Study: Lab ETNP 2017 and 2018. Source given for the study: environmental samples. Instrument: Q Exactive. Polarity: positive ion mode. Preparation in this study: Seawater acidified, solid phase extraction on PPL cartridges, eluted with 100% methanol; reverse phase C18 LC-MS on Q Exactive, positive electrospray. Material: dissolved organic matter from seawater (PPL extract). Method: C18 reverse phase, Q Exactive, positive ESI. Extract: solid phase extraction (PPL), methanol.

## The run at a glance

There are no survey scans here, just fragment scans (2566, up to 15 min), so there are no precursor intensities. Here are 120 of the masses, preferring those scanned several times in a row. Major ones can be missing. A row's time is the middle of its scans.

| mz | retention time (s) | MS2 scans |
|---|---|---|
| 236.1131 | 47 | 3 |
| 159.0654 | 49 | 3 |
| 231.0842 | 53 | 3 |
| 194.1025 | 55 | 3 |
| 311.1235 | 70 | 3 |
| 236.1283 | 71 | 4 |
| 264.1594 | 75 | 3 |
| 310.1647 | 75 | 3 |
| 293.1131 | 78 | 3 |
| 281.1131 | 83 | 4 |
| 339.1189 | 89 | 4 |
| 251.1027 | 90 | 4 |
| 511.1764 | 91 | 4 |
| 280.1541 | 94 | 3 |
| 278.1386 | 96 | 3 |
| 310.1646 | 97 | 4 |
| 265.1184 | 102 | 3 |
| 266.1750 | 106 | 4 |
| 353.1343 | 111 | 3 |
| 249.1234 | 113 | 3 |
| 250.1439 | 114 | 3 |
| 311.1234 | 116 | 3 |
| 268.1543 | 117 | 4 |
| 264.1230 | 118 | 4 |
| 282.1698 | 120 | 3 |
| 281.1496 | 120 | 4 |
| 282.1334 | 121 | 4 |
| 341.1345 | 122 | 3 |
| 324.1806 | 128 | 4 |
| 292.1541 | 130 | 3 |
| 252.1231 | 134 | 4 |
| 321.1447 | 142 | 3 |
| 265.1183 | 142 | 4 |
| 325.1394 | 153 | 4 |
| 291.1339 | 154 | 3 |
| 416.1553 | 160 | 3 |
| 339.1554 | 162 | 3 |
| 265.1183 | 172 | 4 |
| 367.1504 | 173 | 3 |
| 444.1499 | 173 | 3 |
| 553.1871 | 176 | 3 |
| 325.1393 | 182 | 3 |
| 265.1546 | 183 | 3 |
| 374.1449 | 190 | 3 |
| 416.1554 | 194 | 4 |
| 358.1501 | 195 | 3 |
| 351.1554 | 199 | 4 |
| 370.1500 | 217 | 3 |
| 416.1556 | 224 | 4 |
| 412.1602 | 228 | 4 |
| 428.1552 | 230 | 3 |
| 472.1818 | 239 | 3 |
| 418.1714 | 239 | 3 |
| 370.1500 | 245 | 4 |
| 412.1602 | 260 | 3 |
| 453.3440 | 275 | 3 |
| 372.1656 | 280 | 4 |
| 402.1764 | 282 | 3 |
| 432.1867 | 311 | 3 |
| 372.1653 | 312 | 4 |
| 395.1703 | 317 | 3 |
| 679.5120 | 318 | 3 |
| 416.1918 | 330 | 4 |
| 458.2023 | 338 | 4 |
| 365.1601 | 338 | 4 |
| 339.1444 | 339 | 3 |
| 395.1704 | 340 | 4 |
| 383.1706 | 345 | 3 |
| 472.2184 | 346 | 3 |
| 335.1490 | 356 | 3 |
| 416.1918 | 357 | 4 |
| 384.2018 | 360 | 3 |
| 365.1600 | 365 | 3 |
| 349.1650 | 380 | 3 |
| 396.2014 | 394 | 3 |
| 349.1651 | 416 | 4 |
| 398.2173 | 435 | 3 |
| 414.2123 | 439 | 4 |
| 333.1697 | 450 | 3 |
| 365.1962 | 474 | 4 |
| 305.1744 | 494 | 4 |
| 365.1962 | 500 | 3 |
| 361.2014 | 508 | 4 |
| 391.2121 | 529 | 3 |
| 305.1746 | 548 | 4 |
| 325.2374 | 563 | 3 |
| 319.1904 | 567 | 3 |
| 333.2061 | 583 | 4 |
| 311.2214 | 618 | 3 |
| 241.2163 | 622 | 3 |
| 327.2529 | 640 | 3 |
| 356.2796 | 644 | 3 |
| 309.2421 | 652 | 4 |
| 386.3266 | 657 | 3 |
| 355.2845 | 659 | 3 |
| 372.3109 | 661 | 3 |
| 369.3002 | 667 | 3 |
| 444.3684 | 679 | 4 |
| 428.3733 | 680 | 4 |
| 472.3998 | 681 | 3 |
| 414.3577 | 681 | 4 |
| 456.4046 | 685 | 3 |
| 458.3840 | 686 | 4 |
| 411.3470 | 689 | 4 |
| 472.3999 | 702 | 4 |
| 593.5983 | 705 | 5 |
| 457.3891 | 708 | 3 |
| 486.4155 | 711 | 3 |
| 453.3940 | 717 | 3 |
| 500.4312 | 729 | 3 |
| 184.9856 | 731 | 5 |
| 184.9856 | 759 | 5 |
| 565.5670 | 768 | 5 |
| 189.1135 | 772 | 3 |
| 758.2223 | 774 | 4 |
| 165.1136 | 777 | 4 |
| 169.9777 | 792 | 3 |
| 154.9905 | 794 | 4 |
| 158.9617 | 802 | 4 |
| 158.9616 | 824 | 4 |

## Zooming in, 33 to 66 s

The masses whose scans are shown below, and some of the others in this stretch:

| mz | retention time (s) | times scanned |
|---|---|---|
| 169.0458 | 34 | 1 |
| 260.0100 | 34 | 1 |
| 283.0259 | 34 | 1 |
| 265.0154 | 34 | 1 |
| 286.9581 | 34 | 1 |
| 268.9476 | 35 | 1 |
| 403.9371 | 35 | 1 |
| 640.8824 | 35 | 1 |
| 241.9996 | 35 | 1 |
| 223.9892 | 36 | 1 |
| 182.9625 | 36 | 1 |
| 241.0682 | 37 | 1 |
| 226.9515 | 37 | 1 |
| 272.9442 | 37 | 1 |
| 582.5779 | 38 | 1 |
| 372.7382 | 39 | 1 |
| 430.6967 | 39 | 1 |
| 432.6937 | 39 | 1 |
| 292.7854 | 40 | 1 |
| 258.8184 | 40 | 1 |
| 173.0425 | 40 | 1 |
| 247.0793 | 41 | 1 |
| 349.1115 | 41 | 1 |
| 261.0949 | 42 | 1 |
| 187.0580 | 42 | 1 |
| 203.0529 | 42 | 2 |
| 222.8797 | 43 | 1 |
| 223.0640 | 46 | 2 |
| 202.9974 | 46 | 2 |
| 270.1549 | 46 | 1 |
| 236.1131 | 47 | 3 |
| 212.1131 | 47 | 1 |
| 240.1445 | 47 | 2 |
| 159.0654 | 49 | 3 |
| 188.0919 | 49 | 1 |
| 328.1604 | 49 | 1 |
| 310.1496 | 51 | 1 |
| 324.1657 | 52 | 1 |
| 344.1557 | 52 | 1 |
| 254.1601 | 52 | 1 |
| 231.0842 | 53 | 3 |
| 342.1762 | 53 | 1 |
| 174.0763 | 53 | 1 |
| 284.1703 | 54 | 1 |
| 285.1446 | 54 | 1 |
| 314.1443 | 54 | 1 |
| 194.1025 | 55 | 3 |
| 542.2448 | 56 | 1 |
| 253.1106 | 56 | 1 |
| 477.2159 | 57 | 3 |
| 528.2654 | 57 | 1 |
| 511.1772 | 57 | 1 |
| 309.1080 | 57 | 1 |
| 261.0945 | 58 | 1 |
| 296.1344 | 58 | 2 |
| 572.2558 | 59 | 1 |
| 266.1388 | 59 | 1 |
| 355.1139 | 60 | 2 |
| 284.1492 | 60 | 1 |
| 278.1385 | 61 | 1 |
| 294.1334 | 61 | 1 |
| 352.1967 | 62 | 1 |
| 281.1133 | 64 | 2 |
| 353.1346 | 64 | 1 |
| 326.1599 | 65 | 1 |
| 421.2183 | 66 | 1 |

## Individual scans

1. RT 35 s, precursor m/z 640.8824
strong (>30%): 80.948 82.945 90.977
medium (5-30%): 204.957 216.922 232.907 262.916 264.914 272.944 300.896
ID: Likely inorganic or metal-containing ion.

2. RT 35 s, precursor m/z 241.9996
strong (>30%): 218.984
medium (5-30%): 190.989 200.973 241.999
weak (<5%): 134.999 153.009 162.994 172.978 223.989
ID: Likely inorganic or metal-containing ion.

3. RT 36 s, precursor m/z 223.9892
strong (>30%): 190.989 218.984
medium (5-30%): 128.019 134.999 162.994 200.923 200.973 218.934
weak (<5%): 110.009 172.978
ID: Likely inorganic or metal-containing ion. This scan alone may not settle the call.

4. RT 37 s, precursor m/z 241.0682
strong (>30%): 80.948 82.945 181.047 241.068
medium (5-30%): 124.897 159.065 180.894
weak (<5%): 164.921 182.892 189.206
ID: Composition C9H14NaO6+; not identified further. Much of the strong signal is not assigned to this ion.

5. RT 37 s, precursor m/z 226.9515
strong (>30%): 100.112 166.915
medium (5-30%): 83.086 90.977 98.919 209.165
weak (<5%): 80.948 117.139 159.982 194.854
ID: Likely salt cluster ion. This scan alone may not settle the call.

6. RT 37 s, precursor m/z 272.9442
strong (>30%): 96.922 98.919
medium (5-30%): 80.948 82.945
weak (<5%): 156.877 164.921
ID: Likely inorganic or metal-containing ion.

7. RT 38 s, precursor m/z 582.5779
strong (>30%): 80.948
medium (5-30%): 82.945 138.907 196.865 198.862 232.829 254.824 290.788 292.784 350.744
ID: Likely inorganic or metal-containing ion.

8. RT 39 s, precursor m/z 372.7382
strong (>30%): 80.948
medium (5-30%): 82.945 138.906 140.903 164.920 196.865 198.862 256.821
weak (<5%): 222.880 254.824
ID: Likely inorganic or metal-containing ion.

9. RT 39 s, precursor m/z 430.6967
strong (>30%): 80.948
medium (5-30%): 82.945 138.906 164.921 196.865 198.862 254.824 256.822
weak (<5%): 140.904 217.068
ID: Likely inorganic or metal-containing ion.

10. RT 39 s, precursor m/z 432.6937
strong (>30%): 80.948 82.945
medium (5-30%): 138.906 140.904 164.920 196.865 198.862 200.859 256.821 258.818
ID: Likely inorganic or metal-containing ion.

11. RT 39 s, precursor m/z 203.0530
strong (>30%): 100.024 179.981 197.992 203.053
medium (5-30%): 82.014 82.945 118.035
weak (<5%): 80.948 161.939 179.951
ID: Tentative composition C6H12NaO6+. The call may need more than this one scan. Much of the strong signal is not assigned to this ion.

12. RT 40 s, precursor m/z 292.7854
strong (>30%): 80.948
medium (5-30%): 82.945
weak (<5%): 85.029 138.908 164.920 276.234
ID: Likely inorganic or metal-containing ion.

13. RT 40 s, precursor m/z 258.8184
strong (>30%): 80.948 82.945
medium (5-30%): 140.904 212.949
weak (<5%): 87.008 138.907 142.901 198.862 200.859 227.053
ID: Likely inorganic or metal-containing ion.

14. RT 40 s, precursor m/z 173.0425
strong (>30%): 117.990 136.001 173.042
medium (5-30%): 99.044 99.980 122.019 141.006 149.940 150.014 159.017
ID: Fragments with one fitting formula: 99.044 C5H7O2+.

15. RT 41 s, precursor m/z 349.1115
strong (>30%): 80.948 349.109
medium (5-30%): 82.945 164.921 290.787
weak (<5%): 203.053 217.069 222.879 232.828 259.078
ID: Tentative composition C12H22NaO10+. This scan alone may not settle the call.

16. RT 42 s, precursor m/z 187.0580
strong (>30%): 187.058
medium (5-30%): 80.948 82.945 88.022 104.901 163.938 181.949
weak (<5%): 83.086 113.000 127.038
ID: Tentative composition C6H12NaO5+. The call may need more than this one scan.

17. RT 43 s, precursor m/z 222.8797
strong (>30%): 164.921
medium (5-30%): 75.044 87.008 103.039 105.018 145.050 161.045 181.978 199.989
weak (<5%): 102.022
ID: Unknown.

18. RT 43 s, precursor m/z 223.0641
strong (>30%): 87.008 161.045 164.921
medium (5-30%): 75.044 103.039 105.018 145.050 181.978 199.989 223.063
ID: Fragments with one fitting formula: 161.045 C6H9O5+, 145.050 C6H9O4+, 105.018 C3H5O4+, 103.039 C4H7O3+, 87.008 C3H3O3+, 75.044 C3H7O2+.

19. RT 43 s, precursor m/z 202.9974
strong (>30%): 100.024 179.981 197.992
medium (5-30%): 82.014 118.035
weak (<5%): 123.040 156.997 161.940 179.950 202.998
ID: Reads as magnesium adduct ion (MgC4H7N2O4S+).

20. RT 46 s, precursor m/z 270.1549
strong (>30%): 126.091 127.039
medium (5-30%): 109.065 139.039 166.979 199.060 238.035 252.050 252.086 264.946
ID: No confident match or formula.

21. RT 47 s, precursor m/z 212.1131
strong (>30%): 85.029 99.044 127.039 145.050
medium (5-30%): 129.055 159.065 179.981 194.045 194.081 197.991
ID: Likely Methyl beta-galactoside, COC1OC(CO)C(O)C(O)C1O or a close isomer (C7H14O6, [M+NH4]+). Likely class: Organooxygen compounds.
Fragment ions: m/z 85.029 C4H5O2+; m/z 99.044 C5H7O2+; m/z 127.039 C6H7O3+; m/z 129.055 C6H9O3+; m/z 145.050 C6H9O4+; m/z 159.065 C7H11O4+ loss of 2 H2O + NH3
Candidates for C7H14O6 [M+NH4]+, with the chance of each: Methyl beta-galactoside, COC1OC(CO)C(O)C(O)C1O: 17%; not listed: 83%

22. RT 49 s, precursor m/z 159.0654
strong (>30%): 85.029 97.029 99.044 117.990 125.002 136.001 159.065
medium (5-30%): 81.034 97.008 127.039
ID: Comes out with scan 21, and the two masses fit one molecule, C7H14O6, as [M+NH4]+ there and [M+H-2H2O]+ here. The ion is then C7H11O4+.

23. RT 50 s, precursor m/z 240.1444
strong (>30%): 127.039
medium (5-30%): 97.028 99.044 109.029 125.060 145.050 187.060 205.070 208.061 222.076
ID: Tentative composition C9H22NO6+. The call may need more than this one scan.
Fragment ions: m/z 97.028 C5H5O2+; m/z 99.044 C5H7O2+; m/z 109.029 C6H5O2+; m/z 125.060 C7H9O2+; m/z 127.039 C6H7O3+; m/z 145.050 C6H9O4+
Candidates for C9H18O6 [M+NH4]+, with the chance of each: 2-(hydroxymethyl)-6-propan-2-yloxyoxane-3,4,5-triol, CC(C)OC1OC(CO)C(O)C(O)C1O: 21%; 2-(hydroxymethyl)-6-propoxyoxane-3,4,5-triol, CCCOC1OC(CO)C(O)C(O)C1O: 12%; not listed: 67%

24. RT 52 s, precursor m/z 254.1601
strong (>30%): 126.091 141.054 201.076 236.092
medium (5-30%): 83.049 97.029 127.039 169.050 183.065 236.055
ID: Not annotated.

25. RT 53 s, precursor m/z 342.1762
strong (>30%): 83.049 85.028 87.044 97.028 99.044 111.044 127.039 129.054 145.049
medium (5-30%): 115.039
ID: C13H28NO9+; most likely C13H24O9 as [M+NH4]+. No structure assigned.
Fragment ions: m/z 83.049 C5H7O+; m/z 85.028 C4H5O2+; m/z 87.044 C4H7O2+; m/z 97.028 C5H5O2+; m/z 99.044 C5H7O2+; m/z 111.044 C6H7O2+; m/z 115.039 C5H7O3+; m/z 127.039 C6H7O3+; m/z 129.054 C6H9O3+; m/z 145.049 C6H9O4+

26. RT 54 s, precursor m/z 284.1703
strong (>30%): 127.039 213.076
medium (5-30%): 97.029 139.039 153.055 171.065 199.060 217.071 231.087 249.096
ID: Unassigned.

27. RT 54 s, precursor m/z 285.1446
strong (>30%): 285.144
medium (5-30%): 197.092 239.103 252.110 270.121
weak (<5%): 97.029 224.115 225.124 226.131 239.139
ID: [M+H]+ of C13H20N2O5, probably Palythene, CC=CNC1=C(OC)C(=NCC(=O)O)CC(O)(CO)C1. Likely class: Carboxylic acids and derivatives.
Fragment ions: m/z 97.029 C5H5O2+; m/z 197.092 C9H13N2O3+ loss of C4H8O2; m/z 224.115 C11H16N2O3+•; m/z 225.124 C11H17N2O3+ from *N=C1CC(O)(CO)CC(NC=CC)=C1OC; m/z 226.131 C11H18N2O3+•; m/z 239.103 C11H15N2O4+ loss of C2H6O; m/z 239.139 C12H19N2O3+ loss of CH2O2; m/z 252.110 C12H16N2O4+•; m/z 270.121 C12H18N2O5+•; m/z 285.144 precursor
Candidates for C13H20N2O5 [M+H]+, with the chance of each: Palythene, CC=CNC1=C(OC)C(=NCC(=O)O)CC(O)(CO)C1: 75%; not listed: 25%

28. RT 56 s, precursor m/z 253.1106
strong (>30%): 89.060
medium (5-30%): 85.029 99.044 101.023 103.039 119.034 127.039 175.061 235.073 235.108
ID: Fragments with one fitting formula: 103.039 C4H7O3+, 89.060 C4H9O2+. Often a marker: 89.060 (polyethylene glycol unit); isomers are possible. Formula candidates: C10H21O5S+ 0.26.

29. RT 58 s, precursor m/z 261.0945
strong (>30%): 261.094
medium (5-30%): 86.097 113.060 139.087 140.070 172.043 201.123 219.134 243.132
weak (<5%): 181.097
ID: Fragments with one fitting formula: 140.070 C7H10NO2+, 139.087 C7H11N2O+, 86.097 C5H12N+. Often a marker: 86.097 (leucine or isoleucine immonium); isomers are possible.

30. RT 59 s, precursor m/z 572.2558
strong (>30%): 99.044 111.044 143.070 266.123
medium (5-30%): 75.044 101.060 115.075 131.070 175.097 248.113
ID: Tentative composition C23H42NO15+.
Fragment ions: m/z 75.044 C3H7O2+; m/z 99.044 C5H7O2+; m/z 101.060 C5H9O2+; m/z 111.044 C6H7O2+; m/z 115.075 C6H11O2+; m/z 131.070 C6H11O3+; m/z 143.070 C7H11O3+; m/z 175.097 C8H15O4+; m/z 248.113 C10H18NO6+; m/z 266.123 C10H20NO7+

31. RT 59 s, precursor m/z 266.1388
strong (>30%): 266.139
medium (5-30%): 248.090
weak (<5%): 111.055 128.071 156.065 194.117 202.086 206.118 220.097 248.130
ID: Tentative composition C14H20NO4+.
Fragment ions: m/z 128.071 C6H10NO2+; m/z 156.065 C7H10NO3+; m/z 194.117 C11H16NO2+ loss of C3H4O2; m/z 202.086 C12H12NO2+; m/z 206.118 C12H16NO2+ loss of C2H4O2; m/z 220.097 C12H14NO3+ loss of C2H6O; m/z 266.139 precursor

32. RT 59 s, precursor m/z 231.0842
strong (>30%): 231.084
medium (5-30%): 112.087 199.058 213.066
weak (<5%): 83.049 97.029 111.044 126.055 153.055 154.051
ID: Mass differences fit CH4O to 199.058. Fragments with one fitting formula: 126.055 C6H8NO2+, 112.087 C5H10N3+.

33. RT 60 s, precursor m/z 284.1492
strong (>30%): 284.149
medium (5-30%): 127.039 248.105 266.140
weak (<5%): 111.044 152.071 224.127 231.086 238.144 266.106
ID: Tentative composition C14H22NO5+.
Fragment ions: m/z 111.044 C6H7O2+; m/z 127.039 C6H7O3+; m/z 152.071 C8H10NO2+; m/z 238.144 C13H20NO3+ loss of CH2O2; m/z 248.105 C14H16O4+•; m/z 266.140 C14H20NO4+ loss of H2O; m/z 284.149 precursor

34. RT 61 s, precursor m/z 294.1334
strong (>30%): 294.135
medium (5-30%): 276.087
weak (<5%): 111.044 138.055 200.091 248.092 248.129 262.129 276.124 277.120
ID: Tentative composition C15H20NO5+.
Fragment ions: m/z 111.044 C6H7O2+; m/z 138.055 C7H8NO2+; m/z 200.091 C9H14NO4+ loss of C6H6O; m/z 248.092 C13H14NO4+ loss of C2H6O; m/z 248.129 C14H18NO3+ loss of CH2O2; m/z 276.124 C15H18NO4+ loss of H2O; m/z 294.135 precursor

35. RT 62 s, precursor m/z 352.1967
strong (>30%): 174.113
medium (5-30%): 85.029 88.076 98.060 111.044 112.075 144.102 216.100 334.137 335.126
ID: Composition C15H30NO8+; not identified further. Likely class: Organooxygen compounds.
Fragment ions: m/z 85.029 C4H5O2+; m/z 88.076 C4H10NO+; m/z 98.060 C5H8NO+; m/z 111.044 C6H7O2+; m/z 112.075 C6H10NO+; m/z 144.102 C7H14NO2+; m/z 174.113 C8H16NO3+

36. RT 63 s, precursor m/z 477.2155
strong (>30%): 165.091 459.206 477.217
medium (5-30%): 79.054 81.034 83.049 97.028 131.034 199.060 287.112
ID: Mass differences fit H2O to 459.206. Fragments with one fitting formula: 97.028 C5H5O2+, 83.049 C5H7O+, 81.034 C5H5O+, 79.054 C6H7+. Formula candidates: C22H37O9S+ 0.34.

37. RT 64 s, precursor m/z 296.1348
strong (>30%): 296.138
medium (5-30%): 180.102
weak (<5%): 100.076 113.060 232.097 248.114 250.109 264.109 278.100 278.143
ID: Fragments with one fitting formula: 113.060 C6H9O2+, 100.076 C5H10NO+. Formula candidates: C11H22NO8+ 0.10.

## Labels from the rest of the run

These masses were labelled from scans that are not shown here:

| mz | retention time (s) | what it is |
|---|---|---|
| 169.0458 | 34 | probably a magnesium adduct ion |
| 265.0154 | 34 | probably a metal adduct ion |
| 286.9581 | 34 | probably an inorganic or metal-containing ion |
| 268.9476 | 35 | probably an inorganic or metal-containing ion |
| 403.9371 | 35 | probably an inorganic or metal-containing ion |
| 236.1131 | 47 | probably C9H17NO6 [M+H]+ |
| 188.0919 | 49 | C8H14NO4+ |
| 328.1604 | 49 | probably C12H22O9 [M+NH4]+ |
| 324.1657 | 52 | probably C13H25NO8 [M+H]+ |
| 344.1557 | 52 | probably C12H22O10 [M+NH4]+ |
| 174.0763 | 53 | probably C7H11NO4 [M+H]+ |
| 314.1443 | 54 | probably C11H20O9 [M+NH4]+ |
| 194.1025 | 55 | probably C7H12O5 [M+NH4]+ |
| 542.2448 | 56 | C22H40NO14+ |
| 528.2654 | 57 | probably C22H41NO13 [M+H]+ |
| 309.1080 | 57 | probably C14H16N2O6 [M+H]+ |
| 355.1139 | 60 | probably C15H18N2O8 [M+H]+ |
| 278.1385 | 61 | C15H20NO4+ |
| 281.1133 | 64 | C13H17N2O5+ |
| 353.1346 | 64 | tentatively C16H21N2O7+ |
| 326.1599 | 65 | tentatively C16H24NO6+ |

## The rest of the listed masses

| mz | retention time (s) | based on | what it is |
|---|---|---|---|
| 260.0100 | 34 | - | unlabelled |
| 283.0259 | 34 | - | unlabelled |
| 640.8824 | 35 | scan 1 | probably an inorganic or metal-containing ion |
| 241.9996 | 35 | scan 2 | probably an inorganic or metal-containing ion |
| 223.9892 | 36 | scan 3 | probably an inorganic or metal-containing ion |
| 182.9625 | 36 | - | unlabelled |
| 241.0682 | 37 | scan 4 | probably C9H14NaO6+ (the spectrum may be mixed) |
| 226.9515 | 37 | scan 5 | probably a salt cluster ion |
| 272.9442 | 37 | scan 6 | probably an inorganic or metal-containing ion |
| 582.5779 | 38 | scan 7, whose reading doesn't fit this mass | unlabelled |
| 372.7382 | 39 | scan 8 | probably an inorganic or metal-containing ion |
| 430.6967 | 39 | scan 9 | probably an inorganic or metal-containing ion |
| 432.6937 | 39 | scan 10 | probably an inorganic or metal-containing ion |
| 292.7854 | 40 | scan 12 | probably an inorganic or metal-containing ion |
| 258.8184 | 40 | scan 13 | probably an inorganic or metal-containing ion |
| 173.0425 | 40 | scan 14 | unlabelled |
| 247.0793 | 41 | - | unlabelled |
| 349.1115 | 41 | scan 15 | tentatively C12H22NaO10+ |
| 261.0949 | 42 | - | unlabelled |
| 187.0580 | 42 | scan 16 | tentatively C6H12NaO5+ |
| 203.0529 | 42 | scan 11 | tentatively C6H12NaO6+ (the spectrum may be mixed) |
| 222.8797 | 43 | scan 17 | unlabelled |
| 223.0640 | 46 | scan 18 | unlabelled |
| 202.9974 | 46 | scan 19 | probably a magnesium adduct ion |
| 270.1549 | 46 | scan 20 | unlabelled |
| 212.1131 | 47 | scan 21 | likely Methyl beta-galactoside or an isomer, C7H14O6 [M+NH4]+ |
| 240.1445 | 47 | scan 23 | tentatively C9H22NO6+ |
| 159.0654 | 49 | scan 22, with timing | probably [M+H-2H2O]+ of the molecule that gives 212.1131 (likely Methyl beta-galactoside or an isomer) |
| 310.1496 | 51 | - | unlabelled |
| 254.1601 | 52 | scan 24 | unlabelled |
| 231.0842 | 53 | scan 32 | unlabelled |
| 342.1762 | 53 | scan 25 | probably C13H24O9 [M+NH4]+ |
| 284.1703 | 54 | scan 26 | unlabelled |
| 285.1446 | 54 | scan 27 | likely Palythene, C13H20N2O5 [M+H]+ |
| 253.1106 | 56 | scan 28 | unlabelled |
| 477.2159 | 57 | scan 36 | unlabelled |
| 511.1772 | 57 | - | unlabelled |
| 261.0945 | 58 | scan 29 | unlabelled |
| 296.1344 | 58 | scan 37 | unlabelled |
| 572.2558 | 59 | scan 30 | tentatively C23H42NO15+ |
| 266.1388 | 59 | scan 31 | tentatively C14H20NO4+ |
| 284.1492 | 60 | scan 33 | tentatively C14H22NO5+ |
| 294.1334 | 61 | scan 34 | tentatively C15H20NO5+ |
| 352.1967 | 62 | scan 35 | C15H30NO8+ |
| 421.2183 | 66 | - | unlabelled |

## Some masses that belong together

- At 47 s, 2 masses probably come from one molecule, likely Methyl beta-galactoside or an isomer (C7H14O6): 212.1131 [M+NH4]+ and 159.0654 [M+H-2H2O]+.